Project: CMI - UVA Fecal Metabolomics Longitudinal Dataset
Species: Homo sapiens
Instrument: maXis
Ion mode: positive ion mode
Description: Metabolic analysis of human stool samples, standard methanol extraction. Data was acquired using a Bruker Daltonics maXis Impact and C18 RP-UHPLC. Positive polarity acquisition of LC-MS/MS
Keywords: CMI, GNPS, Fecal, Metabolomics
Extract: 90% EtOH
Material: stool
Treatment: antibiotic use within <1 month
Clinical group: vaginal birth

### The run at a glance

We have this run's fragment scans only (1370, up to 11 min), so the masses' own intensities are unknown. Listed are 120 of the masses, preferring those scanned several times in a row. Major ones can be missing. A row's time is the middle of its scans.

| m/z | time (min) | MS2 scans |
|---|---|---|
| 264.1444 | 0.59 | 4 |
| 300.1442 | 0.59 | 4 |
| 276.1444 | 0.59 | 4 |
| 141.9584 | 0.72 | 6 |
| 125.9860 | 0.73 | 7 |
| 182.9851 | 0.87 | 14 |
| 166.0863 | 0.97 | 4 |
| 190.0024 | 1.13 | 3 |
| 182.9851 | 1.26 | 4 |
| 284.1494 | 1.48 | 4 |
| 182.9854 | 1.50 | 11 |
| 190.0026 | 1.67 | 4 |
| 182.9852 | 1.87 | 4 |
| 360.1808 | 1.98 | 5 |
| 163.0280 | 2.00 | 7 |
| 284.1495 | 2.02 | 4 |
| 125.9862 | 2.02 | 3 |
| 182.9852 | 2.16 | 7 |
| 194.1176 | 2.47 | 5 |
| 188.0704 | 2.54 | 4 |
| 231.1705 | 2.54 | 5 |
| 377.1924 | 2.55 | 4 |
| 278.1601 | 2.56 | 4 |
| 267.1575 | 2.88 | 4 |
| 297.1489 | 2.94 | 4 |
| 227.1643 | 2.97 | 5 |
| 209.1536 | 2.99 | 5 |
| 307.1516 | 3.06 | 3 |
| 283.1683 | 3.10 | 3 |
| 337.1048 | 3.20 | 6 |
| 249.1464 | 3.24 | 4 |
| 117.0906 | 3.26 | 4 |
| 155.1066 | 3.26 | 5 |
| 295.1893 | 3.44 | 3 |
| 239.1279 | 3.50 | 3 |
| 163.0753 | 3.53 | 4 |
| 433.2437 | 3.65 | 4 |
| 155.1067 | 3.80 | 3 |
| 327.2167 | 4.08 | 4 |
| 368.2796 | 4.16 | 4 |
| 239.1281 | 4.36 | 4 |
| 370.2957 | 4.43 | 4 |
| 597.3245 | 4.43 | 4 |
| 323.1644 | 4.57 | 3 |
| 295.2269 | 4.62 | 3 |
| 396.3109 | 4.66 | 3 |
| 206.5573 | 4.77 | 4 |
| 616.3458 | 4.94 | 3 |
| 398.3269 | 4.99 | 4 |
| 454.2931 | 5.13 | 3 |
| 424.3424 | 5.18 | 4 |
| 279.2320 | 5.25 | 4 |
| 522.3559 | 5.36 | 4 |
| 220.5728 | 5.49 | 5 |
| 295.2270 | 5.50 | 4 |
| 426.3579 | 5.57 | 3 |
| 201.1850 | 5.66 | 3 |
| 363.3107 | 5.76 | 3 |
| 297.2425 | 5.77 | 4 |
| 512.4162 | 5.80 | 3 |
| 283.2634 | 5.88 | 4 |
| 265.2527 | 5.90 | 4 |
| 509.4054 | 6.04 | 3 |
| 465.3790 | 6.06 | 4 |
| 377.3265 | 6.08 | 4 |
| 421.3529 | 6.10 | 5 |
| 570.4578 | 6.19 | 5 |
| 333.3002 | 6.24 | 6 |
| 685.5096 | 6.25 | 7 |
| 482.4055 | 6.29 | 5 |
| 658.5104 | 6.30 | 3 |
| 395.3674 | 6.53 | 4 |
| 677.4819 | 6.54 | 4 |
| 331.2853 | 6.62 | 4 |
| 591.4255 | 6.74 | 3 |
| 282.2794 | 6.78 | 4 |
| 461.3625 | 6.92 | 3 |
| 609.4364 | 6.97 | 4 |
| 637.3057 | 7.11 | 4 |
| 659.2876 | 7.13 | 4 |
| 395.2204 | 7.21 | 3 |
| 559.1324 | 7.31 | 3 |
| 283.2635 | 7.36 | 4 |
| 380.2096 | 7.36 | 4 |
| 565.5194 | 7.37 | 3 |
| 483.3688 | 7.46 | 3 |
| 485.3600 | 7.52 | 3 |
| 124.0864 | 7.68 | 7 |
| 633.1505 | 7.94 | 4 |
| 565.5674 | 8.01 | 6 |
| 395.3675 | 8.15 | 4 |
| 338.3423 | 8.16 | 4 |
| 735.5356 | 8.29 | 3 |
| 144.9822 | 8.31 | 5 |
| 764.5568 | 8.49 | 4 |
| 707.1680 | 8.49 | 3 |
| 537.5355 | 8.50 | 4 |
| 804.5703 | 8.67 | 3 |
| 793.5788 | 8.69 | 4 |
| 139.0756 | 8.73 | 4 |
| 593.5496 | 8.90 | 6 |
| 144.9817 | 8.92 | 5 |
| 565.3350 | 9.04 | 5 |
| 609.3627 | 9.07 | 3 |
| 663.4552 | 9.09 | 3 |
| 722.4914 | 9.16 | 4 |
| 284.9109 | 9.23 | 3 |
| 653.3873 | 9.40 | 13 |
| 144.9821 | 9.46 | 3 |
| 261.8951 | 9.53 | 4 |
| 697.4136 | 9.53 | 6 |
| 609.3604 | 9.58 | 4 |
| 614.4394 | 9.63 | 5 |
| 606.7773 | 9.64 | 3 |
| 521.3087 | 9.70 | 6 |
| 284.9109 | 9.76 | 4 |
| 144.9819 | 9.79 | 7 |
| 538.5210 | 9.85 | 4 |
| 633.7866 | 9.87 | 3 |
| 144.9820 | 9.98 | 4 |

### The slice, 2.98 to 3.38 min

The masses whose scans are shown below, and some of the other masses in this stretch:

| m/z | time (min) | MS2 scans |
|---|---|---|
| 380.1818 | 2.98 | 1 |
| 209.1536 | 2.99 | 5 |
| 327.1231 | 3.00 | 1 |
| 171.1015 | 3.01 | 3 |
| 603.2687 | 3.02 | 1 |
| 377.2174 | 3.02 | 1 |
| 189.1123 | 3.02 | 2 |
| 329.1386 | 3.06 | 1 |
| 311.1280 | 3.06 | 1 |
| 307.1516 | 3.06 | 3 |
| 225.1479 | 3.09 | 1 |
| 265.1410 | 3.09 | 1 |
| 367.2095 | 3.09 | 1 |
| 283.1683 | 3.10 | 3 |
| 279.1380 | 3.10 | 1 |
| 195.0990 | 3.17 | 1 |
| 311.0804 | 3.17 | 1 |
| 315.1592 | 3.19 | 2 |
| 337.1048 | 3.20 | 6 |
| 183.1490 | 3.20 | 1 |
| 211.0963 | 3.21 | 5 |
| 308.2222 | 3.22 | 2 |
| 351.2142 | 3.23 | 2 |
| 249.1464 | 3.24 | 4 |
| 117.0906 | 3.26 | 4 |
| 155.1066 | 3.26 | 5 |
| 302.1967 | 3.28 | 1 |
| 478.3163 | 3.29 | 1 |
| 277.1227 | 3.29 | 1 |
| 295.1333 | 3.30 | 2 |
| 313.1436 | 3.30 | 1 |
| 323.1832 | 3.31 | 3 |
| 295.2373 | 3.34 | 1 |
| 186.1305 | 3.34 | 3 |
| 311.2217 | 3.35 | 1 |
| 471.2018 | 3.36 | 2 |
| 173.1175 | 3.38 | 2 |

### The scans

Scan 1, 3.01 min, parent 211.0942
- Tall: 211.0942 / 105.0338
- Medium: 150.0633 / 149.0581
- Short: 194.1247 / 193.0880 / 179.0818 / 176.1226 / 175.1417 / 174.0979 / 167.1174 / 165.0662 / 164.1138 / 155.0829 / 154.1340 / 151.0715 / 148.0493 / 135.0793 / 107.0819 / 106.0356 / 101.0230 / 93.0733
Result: Ion formula probably C9H16NaO4+. This scan alone may not settle the call.

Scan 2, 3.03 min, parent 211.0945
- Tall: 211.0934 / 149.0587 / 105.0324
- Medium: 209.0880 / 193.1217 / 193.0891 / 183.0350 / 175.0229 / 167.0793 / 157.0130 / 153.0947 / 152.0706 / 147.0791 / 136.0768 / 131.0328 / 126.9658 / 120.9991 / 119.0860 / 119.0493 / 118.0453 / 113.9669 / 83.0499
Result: Ion formula probably C9H16NaO4+. This scan alone may not settle the call.

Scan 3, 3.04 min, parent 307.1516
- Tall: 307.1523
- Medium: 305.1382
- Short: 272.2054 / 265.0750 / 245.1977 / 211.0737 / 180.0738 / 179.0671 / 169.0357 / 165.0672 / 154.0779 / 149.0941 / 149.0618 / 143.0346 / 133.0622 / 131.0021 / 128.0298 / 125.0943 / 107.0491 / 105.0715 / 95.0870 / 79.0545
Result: Ion formula probably C15H24NaO5+.

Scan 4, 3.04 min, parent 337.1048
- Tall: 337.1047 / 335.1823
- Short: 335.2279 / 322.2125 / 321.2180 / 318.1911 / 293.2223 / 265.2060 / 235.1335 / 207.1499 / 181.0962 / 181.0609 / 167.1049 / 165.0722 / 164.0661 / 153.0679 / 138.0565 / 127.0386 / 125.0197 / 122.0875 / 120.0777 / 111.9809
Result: Ion formula probably C18H18NaO5+. This scan alone may not settle the call.

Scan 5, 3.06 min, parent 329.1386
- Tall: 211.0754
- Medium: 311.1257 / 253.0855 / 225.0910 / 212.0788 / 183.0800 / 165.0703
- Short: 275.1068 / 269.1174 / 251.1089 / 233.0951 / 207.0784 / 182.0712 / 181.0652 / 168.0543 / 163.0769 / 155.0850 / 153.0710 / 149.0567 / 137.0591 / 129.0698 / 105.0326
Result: Ion C19H21O5+, likely [M+H]+ of C19H20O5; structure open. Estimated probability 0.92.
Possible structures for C19H20O5 [M+H]+ (probability): O=C1CCc2ccc(O)c(c2)-c2cc(ccc2O)CC(O)C(O)C1 (34%); Casuarinondiol, O=C1CCC(O)Cc2ccc(O)c(c2)-c2cc(ccc2O)CC1O (5%); other (61%)
Assigned peaks: 311.1257 C19H19O4+ loss of H2O; 269.1174 C17H17O3+ loss of C2H4O2; 253.0855 C16H13O3+ loss of C3H8O2; 233.0951 C17H13O+; 225.0910 C15H13O2+ loss of C4H8O3; 211.0754 C14H11O2+ loss of C5H10O3; 183.0800 C13H11O+ loss of C6H10O4; 181.0652 C13H9O+ loss of C6H12O4; 165.0703 C13H9+ loss of C6H12O5; 155.0850 C12H11+ loss of C7H10O5; 137.0591 C8H9O2+ loss of C11H12O3

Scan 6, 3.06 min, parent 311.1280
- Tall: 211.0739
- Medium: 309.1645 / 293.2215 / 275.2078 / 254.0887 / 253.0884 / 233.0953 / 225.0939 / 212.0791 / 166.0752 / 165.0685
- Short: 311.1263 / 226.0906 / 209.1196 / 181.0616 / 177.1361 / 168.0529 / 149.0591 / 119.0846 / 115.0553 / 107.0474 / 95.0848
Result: Elutes with scan 5, and together they fit one molecule, C19H20O5, as [M+H]+ there and [M+H-H2O]+ here. So this ion is probably C19H19O4+.

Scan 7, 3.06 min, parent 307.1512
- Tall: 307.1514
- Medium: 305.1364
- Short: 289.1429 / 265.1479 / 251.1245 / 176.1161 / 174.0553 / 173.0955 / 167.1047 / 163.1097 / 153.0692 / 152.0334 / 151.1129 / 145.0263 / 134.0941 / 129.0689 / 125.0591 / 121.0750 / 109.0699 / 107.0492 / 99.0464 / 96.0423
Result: Ion formula probably C15H24NaO5+.

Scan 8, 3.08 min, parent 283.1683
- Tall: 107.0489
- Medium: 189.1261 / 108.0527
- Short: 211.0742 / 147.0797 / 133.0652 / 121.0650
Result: Ion formula C19H23O2+; adduct and structure open. Estimated probability 1.00.
Possible structures for C19H24O3 [M+H-H2O]+ (probability): Centrolobol, Oc1ccc(CCCCC(O)CCc2ccc(O)cc2)cc1 (10%); other (90%)
Assigned peaks: 211.0742 C14H11O2+ loss of C5H12; 189.1261 C13H17O+ loss of C6H6O; 147.0797 C10H11O+ loss of C9H12O; 133.0652 C9H9O+ loss of C10H14O; 121.0650 C8H9O+ loss of C11H14O; 107.0489 C7H7O+ loss of C12H16O

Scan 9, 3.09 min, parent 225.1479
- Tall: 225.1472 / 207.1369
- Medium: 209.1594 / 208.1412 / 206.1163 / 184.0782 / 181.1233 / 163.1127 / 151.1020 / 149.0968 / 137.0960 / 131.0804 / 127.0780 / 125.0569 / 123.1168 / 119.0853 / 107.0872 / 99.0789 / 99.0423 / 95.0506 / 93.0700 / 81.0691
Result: Ion formula C13H21O3+; adduct and structure open. Much of the strong signal is not assigned to this ion.

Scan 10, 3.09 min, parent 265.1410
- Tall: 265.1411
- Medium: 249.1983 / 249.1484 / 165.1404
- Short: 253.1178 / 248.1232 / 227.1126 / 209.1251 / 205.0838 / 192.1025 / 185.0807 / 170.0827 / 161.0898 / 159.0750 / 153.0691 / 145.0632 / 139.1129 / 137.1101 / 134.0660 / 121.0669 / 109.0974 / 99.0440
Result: Ion formula probably C13H22NaO4+. This ion alone may not settle the call.

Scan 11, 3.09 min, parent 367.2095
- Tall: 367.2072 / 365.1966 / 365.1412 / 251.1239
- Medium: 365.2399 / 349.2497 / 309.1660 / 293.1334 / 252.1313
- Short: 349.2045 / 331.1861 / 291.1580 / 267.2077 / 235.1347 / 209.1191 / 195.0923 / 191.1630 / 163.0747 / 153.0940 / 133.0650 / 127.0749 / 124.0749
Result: Ion formula probably C18H32NaO6+. This scan alone may not settle the call.

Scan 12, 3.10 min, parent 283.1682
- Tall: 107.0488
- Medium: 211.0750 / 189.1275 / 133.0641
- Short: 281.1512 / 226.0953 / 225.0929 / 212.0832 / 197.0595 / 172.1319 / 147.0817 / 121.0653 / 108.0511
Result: Ion formula C19H23O2+; adduct and structure open. Estimated probability 1.00.
Possible structures for C19H24O3 [M+H-H2O]+ (probability): Centrolobol, Oc1ccc(CCCCC(O)CCc2ccc(O)cc2)cc1 (10%); other (90%)
Assigned peaks: 211.0750 C14H11O2+ loss of C5H12; 197.0595 C13H9O2+ loss of C6H14; 189.1275 C13H17O+ loss of C6H6O; 133.0641 C9H9O+ loss of C10H14O; 121.0653 C8H9O+ loss of C11H14O; 107.0488 C7H7O+ loss of C12H16O

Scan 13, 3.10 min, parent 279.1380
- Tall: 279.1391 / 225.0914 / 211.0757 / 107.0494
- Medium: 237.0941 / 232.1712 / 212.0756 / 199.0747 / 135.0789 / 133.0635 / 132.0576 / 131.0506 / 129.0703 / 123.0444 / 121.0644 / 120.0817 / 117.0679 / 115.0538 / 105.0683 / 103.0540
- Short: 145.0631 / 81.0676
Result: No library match. Tentative formulas, best first: C19H19O2+ 0.72. If C19H19O2+: assigned product ions: 225.0914 C15H13O2+, 211.0757 C14H11O2+, 199.0747 C13H11O2+, 129.0703 C10H9+, 123.0444 C7H7O2+, 121.0644 C8H9O+, 115.0538 C9H7+, 107.0494 C7H7O+, 103.0540 C8H7+. Neutral losses: C5H8 to 211.0757.

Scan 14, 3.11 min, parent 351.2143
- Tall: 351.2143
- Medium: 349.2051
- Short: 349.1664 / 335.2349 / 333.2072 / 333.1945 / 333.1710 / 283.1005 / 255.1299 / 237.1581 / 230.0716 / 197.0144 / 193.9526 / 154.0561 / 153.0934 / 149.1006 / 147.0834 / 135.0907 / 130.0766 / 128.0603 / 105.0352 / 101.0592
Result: Ion formula probably C18H32NaO5+. This ion alone may not settle the call.

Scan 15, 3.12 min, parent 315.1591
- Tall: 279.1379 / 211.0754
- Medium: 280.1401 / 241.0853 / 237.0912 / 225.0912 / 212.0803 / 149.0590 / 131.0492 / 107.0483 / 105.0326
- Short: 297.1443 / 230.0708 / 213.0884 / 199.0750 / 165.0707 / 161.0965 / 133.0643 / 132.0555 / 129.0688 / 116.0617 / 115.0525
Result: Ion formula C19H23O4+; adduct and structure open. Estimated probability 1.00.
Assigned peaks: 279.1379 C19H19O2+ loss of 2 H2O; 241.0853 C15H13O3+ loss of C4H10O; 237.0912 C16H13O2+; 225.0912 C15H13O2+ loss of C4H10O2; 211.0754 C14H11O2+ loss of C5H12O2; 199.0750 C13H11O2+ loss of C6H12O2; 161.0965 C11H13O+ loss of C8H10O3; 149.0590 C9H9O2+ loss of C10H14O2; 133.0643 C9H9O+ loss of C10H14O3; 131.0492 C9H7O+ loss of C10H16O3; 129.0688 C10H9+ loss of C9H14O4; 107.0483 C7H7O+; 105.0326 C7H5O+

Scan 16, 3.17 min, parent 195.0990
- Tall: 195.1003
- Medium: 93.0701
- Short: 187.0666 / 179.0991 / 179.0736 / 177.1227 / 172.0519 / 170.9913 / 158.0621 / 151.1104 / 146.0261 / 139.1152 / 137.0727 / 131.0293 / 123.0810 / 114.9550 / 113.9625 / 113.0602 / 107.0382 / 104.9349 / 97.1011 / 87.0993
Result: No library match. Formula: undetermined. Small ions: 123.0810 C8H11O+, 113.0602 C6H9O2+, 97.1011 C7H13+.

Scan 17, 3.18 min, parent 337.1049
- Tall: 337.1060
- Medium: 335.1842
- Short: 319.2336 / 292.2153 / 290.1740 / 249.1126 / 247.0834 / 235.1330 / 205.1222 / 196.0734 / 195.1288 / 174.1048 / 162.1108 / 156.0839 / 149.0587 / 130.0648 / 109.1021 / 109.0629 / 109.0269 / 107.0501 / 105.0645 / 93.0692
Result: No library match. Formula: undetermined. Small ions: 130.0648 C9H8N+, 93.0692 C7H9+.

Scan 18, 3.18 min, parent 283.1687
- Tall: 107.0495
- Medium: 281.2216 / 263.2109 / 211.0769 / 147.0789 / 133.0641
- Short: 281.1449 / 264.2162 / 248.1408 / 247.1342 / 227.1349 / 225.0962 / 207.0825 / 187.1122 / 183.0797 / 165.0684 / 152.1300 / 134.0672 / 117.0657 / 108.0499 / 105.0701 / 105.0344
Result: Ion formula probably C19H23O2+. Estimated probability 0.61.
Assigned peaks: 187.1122 C13H15O+ loss of C6H8O; 183.0797 C13H11O+ loss of C6H12O; 133.0641 C9H9O+ loss of C10H14O; 107.0495 C7H7O+ loss of C12H16O; 105.0701 C8H9+ loss of C11H14O2

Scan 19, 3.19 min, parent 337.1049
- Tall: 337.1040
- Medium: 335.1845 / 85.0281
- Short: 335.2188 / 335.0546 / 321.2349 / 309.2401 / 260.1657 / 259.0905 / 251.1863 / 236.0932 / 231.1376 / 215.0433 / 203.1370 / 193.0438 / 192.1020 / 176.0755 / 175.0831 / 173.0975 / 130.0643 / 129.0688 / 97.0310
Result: Ion formula probably C18H18NaO5+. This scan alone may not settle the call.

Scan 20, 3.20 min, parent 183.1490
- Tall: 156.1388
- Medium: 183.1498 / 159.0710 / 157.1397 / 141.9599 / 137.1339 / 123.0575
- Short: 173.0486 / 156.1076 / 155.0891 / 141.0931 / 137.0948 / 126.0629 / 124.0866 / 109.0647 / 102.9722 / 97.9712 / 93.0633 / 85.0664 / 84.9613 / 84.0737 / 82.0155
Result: Ion formula probably C10H19N2O+. Estimated probability 0.57.
Assigned peaks: 183.1498 precursor; 156.1388 C9H18NO+ loss of HCN; 109.0647 C7H9O+ loss of C3H10N2

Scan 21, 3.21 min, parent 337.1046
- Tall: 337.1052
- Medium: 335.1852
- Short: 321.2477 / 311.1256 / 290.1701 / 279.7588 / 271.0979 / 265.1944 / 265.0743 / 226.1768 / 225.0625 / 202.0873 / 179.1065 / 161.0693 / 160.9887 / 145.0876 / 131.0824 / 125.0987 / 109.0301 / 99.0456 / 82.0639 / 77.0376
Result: Ion formula probably C18H18NaO5+. This scan alone may not settle the call.

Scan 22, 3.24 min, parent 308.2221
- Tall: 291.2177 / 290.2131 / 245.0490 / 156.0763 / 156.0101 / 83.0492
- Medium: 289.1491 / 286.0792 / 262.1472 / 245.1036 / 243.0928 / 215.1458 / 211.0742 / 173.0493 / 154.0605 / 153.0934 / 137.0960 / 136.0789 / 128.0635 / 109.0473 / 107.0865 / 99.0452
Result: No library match. Formula: undetermined. Small ions: 137.0960 C9H13O+, 83.0492 C5H7O+.

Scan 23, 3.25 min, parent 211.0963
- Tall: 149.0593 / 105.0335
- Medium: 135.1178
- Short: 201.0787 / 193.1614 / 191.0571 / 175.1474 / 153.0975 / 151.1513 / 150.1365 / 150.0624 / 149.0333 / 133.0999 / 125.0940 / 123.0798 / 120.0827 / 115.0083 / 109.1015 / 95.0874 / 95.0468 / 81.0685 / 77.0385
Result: Ion C11H15O4+, likely [M+H]+ of C11H14O4; structure open. Estimated probability 0.96. Likely class: Benzene and substituted derivatives.
Possible structures for C11H14O4 [M+H]+ (probability): 2-(2-Hydroxyethoxy)ethyl benzoate, O=C(OCCOCCO)c1ccccc1 (38%); 2-(methoxymethoxy)ethyl benzoate, COCOCCOC(=O)c1ccccc1 (16%); 2-(1-hydroxyethoxy)ethyl benzoate, CC(O)OCCOC(=O)c1ccccc1 (5%); other (41%)
Assigned peaks: 149.0593 C9H9O2+ loss of C2H6O2; 123.0798 C8H11O+ loss of C3H4O3; 109.1015 C8H13+ loss of C3H2O4; 105.0335 C7H5O+ loss of C4H10O3; 77.0385 C6H5+ loss of C5H10O4

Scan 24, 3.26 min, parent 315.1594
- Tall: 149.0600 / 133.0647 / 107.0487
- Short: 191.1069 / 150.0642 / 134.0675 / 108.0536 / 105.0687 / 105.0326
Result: [M+H]+ of C19H22O4. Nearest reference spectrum Platyphyllonol, O=C(CCc1ccc(O)cc1)CC(O)CCc1ccc(O)cc1; the fit is partial, so an isomer is as likely.
Assigned peaks: 133.0647 C9H9O+ loss of C10H14O3; 107.0487 C7H7O+; 105.0687 C8H9+

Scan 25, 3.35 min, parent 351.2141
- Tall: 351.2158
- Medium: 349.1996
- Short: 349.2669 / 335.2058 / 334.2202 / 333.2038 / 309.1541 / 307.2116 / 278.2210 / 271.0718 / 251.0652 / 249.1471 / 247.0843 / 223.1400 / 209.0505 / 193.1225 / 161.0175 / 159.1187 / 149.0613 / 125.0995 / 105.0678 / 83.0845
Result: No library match. Tentative formulas, best first: C18H32NaO5+ 0.20. Neutral losses: H2O to 333.2038.

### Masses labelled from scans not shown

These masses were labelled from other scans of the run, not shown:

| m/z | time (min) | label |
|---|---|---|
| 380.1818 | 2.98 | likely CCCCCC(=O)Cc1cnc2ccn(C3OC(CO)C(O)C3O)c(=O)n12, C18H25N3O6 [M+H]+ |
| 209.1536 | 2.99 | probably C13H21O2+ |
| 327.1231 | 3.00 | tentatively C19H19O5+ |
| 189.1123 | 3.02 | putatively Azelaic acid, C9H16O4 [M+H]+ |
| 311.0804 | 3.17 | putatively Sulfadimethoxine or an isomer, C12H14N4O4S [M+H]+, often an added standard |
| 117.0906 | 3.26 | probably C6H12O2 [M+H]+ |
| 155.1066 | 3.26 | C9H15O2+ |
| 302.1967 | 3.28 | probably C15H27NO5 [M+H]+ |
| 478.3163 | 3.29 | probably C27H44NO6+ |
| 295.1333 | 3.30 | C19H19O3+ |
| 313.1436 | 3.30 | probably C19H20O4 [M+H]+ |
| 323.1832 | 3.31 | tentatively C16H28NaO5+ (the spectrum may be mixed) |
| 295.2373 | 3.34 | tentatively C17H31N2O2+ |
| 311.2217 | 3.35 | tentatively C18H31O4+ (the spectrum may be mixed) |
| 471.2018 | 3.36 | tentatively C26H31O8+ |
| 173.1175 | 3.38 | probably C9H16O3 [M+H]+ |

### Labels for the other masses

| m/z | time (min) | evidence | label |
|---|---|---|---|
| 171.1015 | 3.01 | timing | probably [M+H-H2O]+ of the molecule that gives 189.1123 (putatively Azelaic acid) |
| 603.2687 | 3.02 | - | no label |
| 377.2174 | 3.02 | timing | probably [2M+H]+ of the molecule that gives 189.1123 (putatively Azelaic acid) |
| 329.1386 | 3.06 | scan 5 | probably C19H20O5 [M+H]+ |
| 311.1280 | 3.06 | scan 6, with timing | probably [M+H-H2O]+ of the molecule that gives 329.1386 (C19H20O5) |
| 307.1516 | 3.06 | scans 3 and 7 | tentatively C15H24NaO5+ |
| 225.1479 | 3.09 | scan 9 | probably C13H21O3+ (the spectrum may be mixed) |
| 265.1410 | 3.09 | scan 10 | tentatively C13H22NaO4+ |
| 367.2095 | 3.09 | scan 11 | tentatively C18H32NaO6+ |
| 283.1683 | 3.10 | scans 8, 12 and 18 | C19H23O2+ |
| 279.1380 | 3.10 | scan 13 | no label |
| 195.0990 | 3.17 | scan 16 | no label |
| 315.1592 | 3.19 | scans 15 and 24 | tentatively Platyphyllonol or an isomer, C19H22O4 [M+H]+ |
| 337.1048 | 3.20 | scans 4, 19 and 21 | tentatively C18H18NaO5+ |
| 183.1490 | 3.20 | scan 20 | tentatively C10H19N2O+ |
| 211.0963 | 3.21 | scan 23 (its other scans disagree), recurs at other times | probably C11H14O4 [M+H]+ (perhaps background, or a peak's tail) |
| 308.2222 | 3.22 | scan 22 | no label |
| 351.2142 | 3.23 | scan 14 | tentatively C18H32NaO5+ |
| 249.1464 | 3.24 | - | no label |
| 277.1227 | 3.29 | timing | probably [M+H-2H2O]+ of the molecule that gives 313.1436 (C19H20O4) |
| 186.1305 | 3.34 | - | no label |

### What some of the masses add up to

- At 3.02 min, 3 masses probably come from one molecule, putatively Azelaic acid (C9H16O4): 189.1123 [M+H]+, 171.1015 [M+H-H2O]+ and 377.2174 [2M+H]+.
- At 3.06 min, 2 masses probably come from one molecule, C19H20O5: 329.1386 [M+H]+ and 311.1280 [M+H-H2O]+.
- At 3.30 min, 2 masses probably come from one molecule, C19H20O4: 313.1436 [M+H]+ and 277.1227 [M+H-2H2O]+.